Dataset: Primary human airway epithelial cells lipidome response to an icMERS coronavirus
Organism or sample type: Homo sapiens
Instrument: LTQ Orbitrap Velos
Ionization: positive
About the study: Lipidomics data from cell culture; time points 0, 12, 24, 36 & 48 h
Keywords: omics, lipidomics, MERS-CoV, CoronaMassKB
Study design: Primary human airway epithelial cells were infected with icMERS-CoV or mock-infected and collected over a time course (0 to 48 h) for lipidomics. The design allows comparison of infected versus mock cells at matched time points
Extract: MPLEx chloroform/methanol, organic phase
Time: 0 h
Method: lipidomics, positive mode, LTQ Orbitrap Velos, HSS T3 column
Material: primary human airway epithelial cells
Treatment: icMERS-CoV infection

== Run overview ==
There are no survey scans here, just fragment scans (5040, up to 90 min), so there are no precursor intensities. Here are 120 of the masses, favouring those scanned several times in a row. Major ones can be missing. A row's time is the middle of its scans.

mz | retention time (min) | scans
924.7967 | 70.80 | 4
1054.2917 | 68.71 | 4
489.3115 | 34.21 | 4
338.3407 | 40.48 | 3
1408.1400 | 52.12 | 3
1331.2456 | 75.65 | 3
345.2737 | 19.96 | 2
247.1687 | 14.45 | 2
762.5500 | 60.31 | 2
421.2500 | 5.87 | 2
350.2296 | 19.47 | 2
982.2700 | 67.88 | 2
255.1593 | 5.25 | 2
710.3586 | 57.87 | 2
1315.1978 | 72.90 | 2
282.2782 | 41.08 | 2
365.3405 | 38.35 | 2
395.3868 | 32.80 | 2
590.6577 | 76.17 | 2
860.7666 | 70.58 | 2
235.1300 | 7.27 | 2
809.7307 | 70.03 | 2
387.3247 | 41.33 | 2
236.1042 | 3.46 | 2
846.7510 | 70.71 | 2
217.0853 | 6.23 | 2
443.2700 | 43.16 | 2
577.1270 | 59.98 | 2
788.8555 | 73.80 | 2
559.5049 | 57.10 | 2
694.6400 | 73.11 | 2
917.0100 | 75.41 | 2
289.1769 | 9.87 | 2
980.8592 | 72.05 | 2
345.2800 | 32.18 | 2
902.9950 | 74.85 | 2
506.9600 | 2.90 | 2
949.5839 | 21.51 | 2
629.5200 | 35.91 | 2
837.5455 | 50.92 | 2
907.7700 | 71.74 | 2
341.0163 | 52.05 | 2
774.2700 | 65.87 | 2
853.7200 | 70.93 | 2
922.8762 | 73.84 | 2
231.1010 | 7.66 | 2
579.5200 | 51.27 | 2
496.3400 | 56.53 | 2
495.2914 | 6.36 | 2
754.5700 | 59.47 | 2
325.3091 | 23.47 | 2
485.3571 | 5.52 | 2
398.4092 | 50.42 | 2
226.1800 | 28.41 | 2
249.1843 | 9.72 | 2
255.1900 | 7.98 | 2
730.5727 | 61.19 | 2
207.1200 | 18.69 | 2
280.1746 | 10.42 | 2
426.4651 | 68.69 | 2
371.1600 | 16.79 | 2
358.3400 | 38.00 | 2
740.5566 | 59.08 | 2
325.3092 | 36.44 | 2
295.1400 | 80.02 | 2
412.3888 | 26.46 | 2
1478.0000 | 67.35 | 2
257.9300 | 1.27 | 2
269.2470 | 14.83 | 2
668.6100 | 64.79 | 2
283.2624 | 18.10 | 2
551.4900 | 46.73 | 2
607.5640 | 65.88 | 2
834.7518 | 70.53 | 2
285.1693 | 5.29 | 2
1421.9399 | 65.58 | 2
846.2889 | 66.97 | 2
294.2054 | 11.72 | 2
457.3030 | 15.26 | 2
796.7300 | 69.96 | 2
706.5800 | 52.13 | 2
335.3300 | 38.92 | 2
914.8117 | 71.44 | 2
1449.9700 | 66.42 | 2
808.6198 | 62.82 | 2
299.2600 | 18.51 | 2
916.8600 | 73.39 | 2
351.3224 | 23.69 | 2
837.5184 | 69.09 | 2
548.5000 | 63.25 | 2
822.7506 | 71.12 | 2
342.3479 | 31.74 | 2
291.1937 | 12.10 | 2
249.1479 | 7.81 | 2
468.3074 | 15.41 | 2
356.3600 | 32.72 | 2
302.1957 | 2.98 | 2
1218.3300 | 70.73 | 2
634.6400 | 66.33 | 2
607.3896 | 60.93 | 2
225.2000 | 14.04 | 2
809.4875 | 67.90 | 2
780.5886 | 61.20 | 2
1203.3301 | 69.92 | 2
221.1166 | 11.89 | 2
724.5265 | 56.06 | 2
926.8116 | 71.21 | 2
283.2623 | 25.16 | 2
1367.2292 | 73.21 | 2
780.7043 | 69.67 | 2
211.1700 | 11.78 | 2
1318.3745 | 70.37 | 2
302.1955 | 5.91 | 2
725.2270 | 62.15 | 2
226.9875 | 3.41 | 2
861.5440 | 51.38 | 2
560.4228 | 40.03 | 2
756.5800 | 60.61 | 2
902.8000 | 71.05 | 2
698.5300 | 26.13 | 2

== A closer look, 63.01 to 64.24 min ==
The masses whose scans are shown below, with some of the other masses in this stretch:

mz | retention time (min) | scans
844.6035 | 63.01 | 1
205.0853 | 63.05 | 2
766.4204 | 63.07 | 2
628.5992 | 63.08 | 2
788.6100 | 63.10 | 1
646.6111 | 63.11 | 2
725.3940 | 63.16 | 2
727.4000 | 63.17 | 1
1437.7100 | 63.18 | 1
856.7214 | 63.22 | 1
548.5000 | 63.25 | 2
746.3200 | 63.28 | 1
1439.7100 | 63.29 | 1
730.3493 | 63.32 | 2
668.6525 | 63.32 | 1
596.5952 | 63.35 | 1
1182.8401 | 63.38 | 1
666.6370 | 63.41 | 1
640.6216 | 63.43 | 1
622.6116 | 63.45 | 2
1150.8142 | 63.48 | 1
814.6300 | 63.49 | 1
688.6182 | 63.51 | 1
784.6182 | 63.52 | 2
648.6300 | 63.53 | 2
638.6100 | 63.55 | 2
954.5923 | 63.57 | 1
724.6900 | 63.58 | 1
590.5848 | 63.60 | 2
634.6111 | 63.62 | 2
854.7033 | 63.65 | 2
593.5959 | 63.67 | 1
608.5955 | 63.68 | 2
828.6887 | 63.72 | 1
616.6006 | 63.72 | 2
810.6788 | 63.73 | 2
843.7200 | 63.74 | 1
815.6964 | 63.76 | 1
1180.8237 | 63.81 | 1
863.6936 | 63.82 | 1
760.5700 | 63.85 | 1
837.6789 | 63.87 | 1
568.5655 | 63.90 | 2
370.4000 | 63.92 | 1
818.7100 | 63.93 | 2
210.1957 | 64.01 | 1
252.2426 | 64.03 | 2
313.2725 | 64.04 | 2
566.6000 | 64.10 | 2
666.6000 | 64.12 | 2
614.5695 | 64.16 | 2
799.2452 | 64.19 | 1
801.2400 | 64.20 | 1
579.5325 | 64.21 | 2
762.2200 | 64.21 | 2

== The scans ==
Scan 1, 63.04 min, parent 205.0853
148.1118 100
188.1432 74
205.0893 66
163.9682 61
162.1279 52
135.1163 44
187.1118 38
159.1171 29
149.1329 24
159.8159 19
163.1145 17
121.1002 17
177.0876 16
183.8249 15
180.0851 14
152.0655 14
Tentative composition C12H13O3+. A better scan would help confirm this.

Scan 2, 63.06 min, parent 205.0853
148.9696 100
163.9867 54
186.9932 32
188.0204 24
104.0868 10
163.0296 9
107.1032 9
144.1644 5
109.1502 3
Tentative composition C12H13O3+. A better scan would help confirm this. Much of the strong signal is not assigned to this ion.

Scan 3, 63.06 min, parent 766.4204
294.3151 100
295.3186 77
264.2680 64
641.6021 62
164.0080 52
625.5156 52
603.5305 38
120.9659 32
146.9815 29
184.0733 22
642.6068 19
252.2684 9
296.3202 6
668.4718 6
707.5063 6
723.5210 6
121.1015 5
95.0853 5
Low-mass fragments fit 121.1015 C9H13+, 95.0853 C7H11+. No confident formula. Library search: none.

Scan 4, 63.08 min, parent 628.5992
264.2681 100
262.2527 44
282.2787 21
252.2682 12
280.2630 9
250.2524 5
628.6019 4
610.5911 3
ceramide; Cer 42:3;O2; C42H79NO3; [M+H-H2O]+.
Annotated peaks:
628.6019 = C42H78NO2+ precursor
282.2787 = C18H36NO+
280.2630 = C18H34NO+
264.2681 = C18H34N+
262.2527 = C18H32N+
252.2682 = C17H34N+
250.2524 = C17H32N+

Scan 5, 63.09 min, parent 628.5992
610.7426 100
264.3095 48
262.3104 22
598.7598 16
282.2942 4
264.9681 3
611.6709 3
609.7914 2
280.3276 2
Ion formula C42H78NO2+; adduct and structure open. A better scan would help confirm this. Much of the strong signal is not assigned to this ion.

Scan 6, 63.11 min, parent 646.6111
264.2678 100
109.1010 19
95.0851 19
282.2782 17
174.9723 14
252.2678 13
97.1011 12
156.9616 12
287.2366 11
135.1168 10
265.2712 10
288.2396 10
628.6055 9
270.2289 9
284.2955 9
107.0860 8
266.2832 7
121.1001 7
Elutes with scan 4, and together they fit one molecule, C42H79NO3, as [M+H-H2O]+ there and [M+H]+ here. ceramide; Cer 18:1;O2/24:2; C42H79NO3; [M+H]+.
Annotated peaks:
287.2366 = C20H31O+
284.2955 = C18H38NO+
282.2782 = C18H36NO+
266.2832 = C18H36N+
264.2678 = C18H34N+
252.2678 = C17H34N+
135.1168 = C10H15+
121.1001 = C9H13+
109.1010 = C8H13+
107.0860 = C8H11+
97.1011 = C7H13+
95.0851 = C7H11+

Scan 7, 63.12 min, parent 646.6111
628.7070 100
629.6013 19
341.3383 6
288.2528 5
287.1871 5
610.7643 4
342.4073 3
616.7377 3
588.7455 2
Comes out with scan 4, and together they fit one molecule, C42H79NO3, as [M+H-H2O]+ there and [M+H]+ here. The ion is then C42H80NO3+.

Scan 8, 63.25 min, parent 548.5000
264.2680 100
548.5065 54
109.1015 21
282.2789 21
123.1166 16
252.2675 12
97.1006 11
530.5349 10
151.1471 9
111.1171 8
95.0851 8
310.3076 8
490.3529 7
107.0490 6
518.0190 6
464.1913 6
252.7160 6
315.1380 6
Lipid: Cer 18:1;O2/17:2 (C35H65NO3, [M+H]+).
Annotated peaks:
548.5065 = C35H66NO3+ precursor
282.2789 = C18H36NO+
264.2680 = C18H34N+
252.2675 = C17H34N+
151.1471 = C11H19+
123.1166 = C9H15+
111.1171 = C8H15+
109.1015 = C8H13+
107.0490 = C7H7O+
97.1006 = C7H13+
95.0851 = C7H11+

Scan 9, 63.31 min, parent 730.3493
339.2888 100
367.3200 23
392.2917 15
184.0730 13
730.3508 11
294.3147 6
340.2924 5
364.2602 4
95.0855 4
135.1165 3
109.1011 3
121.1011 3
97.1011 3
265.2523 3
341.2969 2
Level 4: C39H45F2N7O5 | [M+H]+.

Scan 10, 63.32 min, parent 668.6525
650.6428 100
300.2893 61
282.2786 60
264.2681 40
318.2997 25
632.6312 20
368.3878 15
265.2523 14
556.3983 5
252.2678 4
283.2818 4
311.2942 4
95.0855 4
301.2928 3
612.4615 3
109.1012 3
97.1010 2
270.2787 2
Likely the lipid Cer 42:0;O3 (C42H85NO4, [M+H]+).
Annotated peaks:
650.6428 = C42H84NO3+
632.6312 = C42H82NO2+
368.3878 = C24H50NO+
318.2997 = C18H40NO3+
300.2893 = C18H38NO2+
282.2786 = C18H36NO+
265.2523 = C18H33O+
264.2681 = C18H34N+
252.2678 = C17H34N+

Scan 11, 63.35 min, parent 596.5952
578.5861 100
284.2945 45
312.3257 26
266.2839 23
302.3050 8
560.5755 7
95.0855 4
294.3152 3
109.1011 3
[M+H]+ of Cer 38:0;O2, C38H77NO3; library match, given at the level the spectrum supports. Only the total of carbons and double bonds is known.
Annotated peaks:
578.5861 = C38H76NO2+
560.5755 = C38H74NO+
312.3257 = C20H42NO+
302.3050 = C18H40NO2+
294.3152 = C20H40N+
284.2945 = C18H38NO+
266.2839 = C18H36N+
109.1011 = C8H13+
95.0855 = C7H11+

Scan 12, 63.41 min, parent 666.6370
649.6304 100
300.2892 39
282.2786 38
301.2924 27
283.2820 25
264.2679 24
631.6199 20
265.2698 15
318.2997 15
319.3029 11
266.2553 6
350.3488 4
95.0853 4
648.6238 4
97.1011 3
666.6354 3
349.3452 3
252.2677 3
Ion formula C42H84NO4+; adduct and structure open.

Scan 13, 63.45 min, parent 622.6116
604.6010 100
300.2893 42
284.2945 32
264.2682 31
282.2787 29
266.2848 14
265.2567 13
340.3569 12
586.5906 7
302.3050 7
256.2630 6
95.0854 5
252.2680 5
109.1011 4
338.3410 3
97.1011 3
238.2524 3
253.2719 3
Level 3: Cer 18:1;O2/22:0 | C40H79NO3 | [M+H]+.
Annotated peaks:
604.6010 = C40H78NO2+
586.5906 = C40H76NO+
340.3569 = C22H46NO+
302.3050 = C18H40NO2+
300.2893 = C18H38NO2+
284.2945 = C18H38NO+
282.2787 = C18H36NO+
266.2848 = C18H36N+
264.2682 = C18H34N+
256.2630 = C16H34NO+
252.2680 = C17H34N+
109.1011 = C8H13+
95.0854 = C7H11+

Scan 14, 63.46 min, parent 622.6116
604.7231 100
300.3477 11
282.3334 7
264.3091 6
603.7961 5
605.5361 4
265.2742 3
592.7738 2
Ion formula C40H80NO3+; adduct and structure open. A better scan would help confirm this. Much of the strong signal is not assigned to this ion.

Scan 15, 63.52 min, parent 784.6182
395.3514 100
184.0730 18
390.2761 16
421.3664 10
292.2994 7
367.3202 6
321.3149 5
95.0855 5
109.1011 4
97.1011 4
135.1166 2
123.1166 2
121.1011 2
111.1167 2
Ion C45H87NO7P+, likely [M+H]+ of C45H86NO7P; structure open. Likely class: Glycerophospholipids.
Annotated peaks:
421.3664 = C27H49O3+
395.3514 = C25H47O3+
390.2761 = C20H41NO4P+
367.3202 = C23H43O3+
321.3149 = C22H41O+
292.2994 = C20H38N+
184.0730 = C5H15NO4P+
95.0855 = C7H11+

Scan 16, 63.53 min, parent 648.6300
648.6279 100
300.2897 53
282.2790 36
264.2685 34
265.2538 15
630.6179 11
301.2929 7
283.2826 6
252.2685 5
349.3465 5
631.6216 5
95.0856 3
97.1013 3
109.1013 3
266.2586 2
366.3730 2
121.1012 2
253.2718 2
[M+H]+ of Cer 18:1;O2/24:1, C42H81NO3 (rule-based lipid annotation). Double-bond positions are not determined.
Annotated peaks:
648.6279 = C42H82NO3+ precursor
630.6179 = C42H80NO2+
366.3730 = C24H48NO+
349.3465 = C24H45O+
300.2897 = C18H38NO2+
282.2790 = C18H36NO+
264.2685 = C18H34N+
252.2685 = C17H34N+
109.1013 = C8H13+
97.1013 = C7H13+
95.0856 = C7H11+

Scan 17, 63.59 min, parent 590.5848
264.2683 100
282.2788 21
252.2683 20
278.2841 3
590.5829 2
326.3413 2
The fragments point to ceramide: Cer 18:1;O2/21:0, C39H77NO3, [M+H-H2O]+.
Annotated peaks:
590.5829 = C39H76NO2+ precursor
282.2788 = C18H36NO+
264.2683 = C18H34N+
252.2683 = C17H34N+

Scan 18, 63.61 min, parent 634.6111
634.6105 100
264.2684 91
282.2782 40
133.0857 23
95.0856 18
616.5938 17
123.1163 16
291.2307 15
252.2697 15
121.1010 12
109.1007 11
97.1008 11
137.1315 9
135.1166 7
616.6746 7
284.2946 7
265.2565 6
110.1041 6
Fragments are those of a ceramide. Mass fits Cer 18:1;O2/23:1, C41H79NO3, as [M+H]+.
Annotated peaks:
634.6105 = C41H80NO3+ precursor
291.2307 = C19H31O2+
284.2946 = C18H38NO+
282.2782 = C18H36NO+
264.2684 = C18H34N+
137.1315 = C10H17+
135.1166 = C10H15+
123.1163 = C9H15+
121.1010 = C9H13+
109.1007 = C8H13+
97.1008 = C7H13+
95.0856 = C7H11+

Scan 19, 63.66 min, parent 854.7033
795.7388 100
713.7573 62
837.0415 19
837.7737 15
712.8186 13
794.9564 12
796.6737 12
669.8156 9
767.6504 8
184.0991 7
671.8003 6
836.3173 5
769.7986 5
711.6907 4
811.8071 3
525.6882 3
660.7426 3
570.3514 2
Tentative composition C47H98N3NaO6P+. This ion alone may not settle the call.

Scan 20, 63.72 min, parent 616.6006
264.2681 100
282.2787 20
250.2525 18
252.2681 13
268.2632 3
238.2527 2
The fragments point to ceramide: Cer 18:1;O2/23:1, C41H79NO3, [M+H-H2O]+.
Annotated peaks:
282.2787 = C18H36NO+
264.2681 = C18H34N+
252.2681 = C17H34N+
250.2525 = C17H32N+

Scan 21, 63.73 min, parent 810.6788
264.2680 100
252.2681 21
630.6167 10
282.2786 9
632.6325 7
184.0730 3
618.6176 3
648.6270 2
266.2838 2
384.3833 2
[M+H]+ of HexCer 18:1;O2/24:1, C48H91NO8 (rule-based lipid annotation).
Annotated peaks:
632.6325 = C42H82NO2+
630.6167 = C42H80NO2+
282.2786 = C18H36NO+
264.2680 = C18H34N+
252.2681 = C17H34N+

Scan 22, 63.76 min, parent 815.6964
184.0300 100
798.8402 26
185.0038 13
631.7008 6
A weak lead: SM 42:1;O2, C47H95N2O6P, [M+H]+.

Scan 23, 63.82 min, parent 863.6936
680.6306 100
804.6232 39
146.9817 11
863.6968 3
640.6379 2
Ion C49H97N2NaO6P+, likely [M+Na]+ of C49H97N2O6P; structure open. Likely class: Sphingolipids.
Annotated peaks:
863.6968 = C49H97N2NaO6P+ precursor
804.6232 = C46H88NNaO6P+
146.9817 = C2H5NaO4P+

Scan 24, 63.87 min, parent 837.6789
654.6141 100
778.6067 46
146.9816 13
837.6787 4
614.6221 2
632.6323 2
Likely the lipid SM 42:1;O2 (C47H95N2O6P, [M+Na]+).
Annotated peaks:
837.6787 = C47H95N2NaO6P+ precursor
778.6067 = C44H86NNaO6P+
654.6141 = C42H81NNaO2+
146.9816 = C2H5NaO4P+

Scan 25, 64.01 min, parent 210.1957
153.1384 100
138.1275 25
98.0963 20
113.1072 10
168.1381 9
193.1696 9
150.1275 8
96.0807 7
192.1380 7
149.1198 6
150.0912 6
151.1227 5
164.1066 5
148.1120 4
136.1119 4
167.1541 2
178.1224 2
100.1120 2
Ion C12H24N3+, likely [M+H]+ of C12H23N3; structure open.
Annotated peaks:
193.1696 = C12H21N2+
153.1384 = C9H17N2+
151.1227 = C9H15N2+
150.1275 = C10H16N+
138.1275 = C9H16N+
113.1072 = C6H13N2+
98.0963 = C6H12N+
96.0807 = C6H10N+

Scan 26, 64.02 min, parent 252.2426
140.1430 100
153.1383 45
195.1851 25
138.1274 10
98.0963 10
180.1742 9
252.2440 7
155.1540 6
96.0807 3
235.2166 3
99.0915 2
Ion C15H30N3+, likely [M+H]+ of C15H29N3; structure open.
Annotated peaks:
252.2440 = C15H30N3+ precursor
195.1851 = C12H23N2+
180.1742 = C12H22N+
155.1540 = C9H19N2+
153.1383 = C9H17N2+
140.1430 = C9H18N+
138.1274 = C9H16N+
98.0963 = C6H12N+

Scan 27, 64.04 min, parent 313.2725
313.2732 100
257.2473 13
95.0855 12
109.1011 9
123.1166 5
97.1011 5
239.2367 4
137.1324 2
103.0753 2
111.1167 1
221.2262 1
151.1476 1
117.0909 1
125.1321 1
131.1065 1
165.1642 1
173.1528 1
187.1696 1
Ion formula C19H37O3+; adduct and structure open. Likely class: Glycerolipids.
Annotated peaks:
313.2732 = C19H37O3+ precursor
257.2473 = C16H33O2+
239.2367 = C16H31O+
221.2262 = C16H29+
173.1528 = C10H21O2+
165.1642 = C12H21+
151.1476 = C11H19+
137.1324 = C10H17+
131.1065 = C7H15O2+
125.1321 = C9H17+
123.1166 = C9H15+
117.0909 = C6H13O2+
111.1167 = C8H15+
109.1011 = C8H13+
103.0753 = C5H11O2+
97.1011 = C7H13+
95.0855 = C7H11+

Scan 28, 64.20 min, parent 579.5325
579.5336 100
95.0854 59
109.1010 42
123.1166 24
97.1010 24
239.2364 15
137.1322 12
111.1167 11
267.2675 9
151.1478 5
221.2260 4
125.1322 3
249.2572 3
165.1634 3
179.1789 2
Ion formula C37H71O4+; adduct and structure open. Likely class: Glycerolipids.
Annotated peaks:
579.5336 = C37H71O4+ precursor
267.2675 = C18H35O+
249.2572 = C18H33+
239.2364 = C16H31O+
221.2260 = C16H29+
165.1634 = C12H21+
151.1478 = C11H19+
137.1322 = C10H17+
125.1322 = C9H17+
123.1166 = C9H15+
111.1167 = C8H15+
109.1010 = C8H13+
97.1010 = C7H13+
95.0854 = C7H11+

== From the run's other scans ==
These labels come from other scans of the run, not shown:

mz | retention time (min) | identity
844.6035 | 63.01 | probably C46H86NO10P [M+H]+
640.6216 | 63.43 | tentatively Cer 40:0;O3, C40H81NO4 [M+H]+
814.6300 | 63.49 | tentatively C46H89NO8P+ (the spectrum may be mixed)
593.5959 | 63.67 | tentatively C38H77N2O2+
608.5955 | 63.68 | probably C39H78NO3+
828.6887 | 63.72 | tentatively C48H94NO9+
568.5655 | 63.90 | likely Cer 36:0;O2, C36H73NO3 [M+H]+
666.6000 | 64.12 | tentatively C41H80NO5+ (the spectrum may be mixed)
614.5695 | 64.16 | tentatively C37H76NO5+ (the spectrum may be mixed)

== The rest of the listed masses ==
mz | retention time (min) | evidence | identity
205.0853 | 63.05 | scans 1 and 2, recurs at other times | tentatively C12H13O3+ (perhaps background, or a peak's tail)
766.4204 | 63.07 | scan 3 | no label
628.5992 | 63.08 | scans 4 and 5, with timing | probably [M+H-H2O]+ of the molecule that gives 646.6111 (Cer 18:1;O2/24:2)
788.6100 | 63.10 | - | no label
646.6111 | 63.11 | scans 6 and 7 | Cer 18:1;O2/24:2, C42H79NO3 [M+H]+
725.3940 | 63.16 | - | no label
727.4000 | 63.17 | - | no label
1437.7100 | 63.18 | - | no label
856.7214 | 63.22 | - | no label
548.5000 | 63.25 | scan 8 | Cer 18:1;O2/17:2, C35H65NO3 [M+H]+
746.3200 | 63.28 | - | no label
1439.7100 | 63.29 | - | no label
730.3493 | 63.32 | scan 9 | probably C39H45F2N7O5 [M+H]+
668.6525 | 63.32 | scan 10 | likely Cer 42:0;O3, C42H85NO4 [M+H]+
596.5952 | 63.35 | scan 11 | putatively Cer 38:0;O2, C38H77NO3 [M+H]+
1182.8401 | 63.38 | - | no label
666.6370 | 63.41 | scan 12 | probably C42H84NO4+
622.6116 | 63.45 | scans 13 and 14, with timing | Cer 18:1;O2/22:0, C40H79NO3 [M+H]+, though it may just be [M+H-H2O]+ of the molecule that gives 640.6216 (tentatively Cer 40:0;O3)
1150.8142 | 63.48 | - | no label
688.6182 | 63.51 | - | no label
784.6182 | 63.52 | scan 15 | probably C45H86NO7P [M+H]+
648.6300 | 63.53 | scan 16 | Cer 18:1;O2/24:1, C42H81NO3 [M+H]+
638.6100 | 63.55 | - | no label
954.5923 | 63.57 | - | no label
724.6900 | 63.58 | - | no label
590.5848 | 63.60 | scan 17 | Cer 18:1;O2/21:0, C39H77NO3 [M+H-H2O]+
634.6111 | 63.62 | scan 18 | Cer 18:1;O2/23:1, C41H79NO3 [M+H]+
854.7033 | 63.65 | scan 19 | tentatively C47H98N3NaO6P+
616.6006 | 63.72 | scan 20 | Cer 18:1;O2/23:1, C41H79NO3 [M+H-H2O]+
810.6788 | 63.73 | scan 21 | HexCer 18:1;O2/24:1, C48H91NO8 [M+H]+
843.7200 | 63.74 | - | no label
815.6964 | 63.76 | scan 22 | tentatively SM 42:1;O2, C47H95N2O6P [M+H]+
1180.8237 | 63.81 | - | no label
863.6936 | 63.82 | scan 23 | probably C49H97N2O6P [M+Na]+
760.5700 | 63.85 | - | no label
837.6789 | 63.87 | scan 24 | likely SM 42:1;O2, C47H95N2O6P [M+Na]+
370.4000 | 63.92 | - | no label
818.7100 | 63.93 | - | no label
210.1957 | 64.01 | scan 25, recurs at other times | probably C12H23N3 [M+H]+ (perhaps background, or a peak's tail)
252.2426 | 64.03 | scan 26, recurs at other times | probably C15H29N3 [M+H]+ (perhaps background, or a peak's tail)
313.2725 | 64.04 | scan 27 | C19H37O3+
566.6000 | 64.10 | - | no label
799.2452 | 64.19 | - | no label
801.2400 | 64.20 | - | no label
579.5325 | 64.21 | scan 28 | C37H71O4+
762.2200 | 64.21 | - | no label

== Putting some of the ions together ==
- At 63.11 min, 2 masses probably come from one molecule, Cer 18:1;O2/24:2 (C42H79NO3): 646.6111 [M+H]+ and 628.5992 [M+H-H2O]+.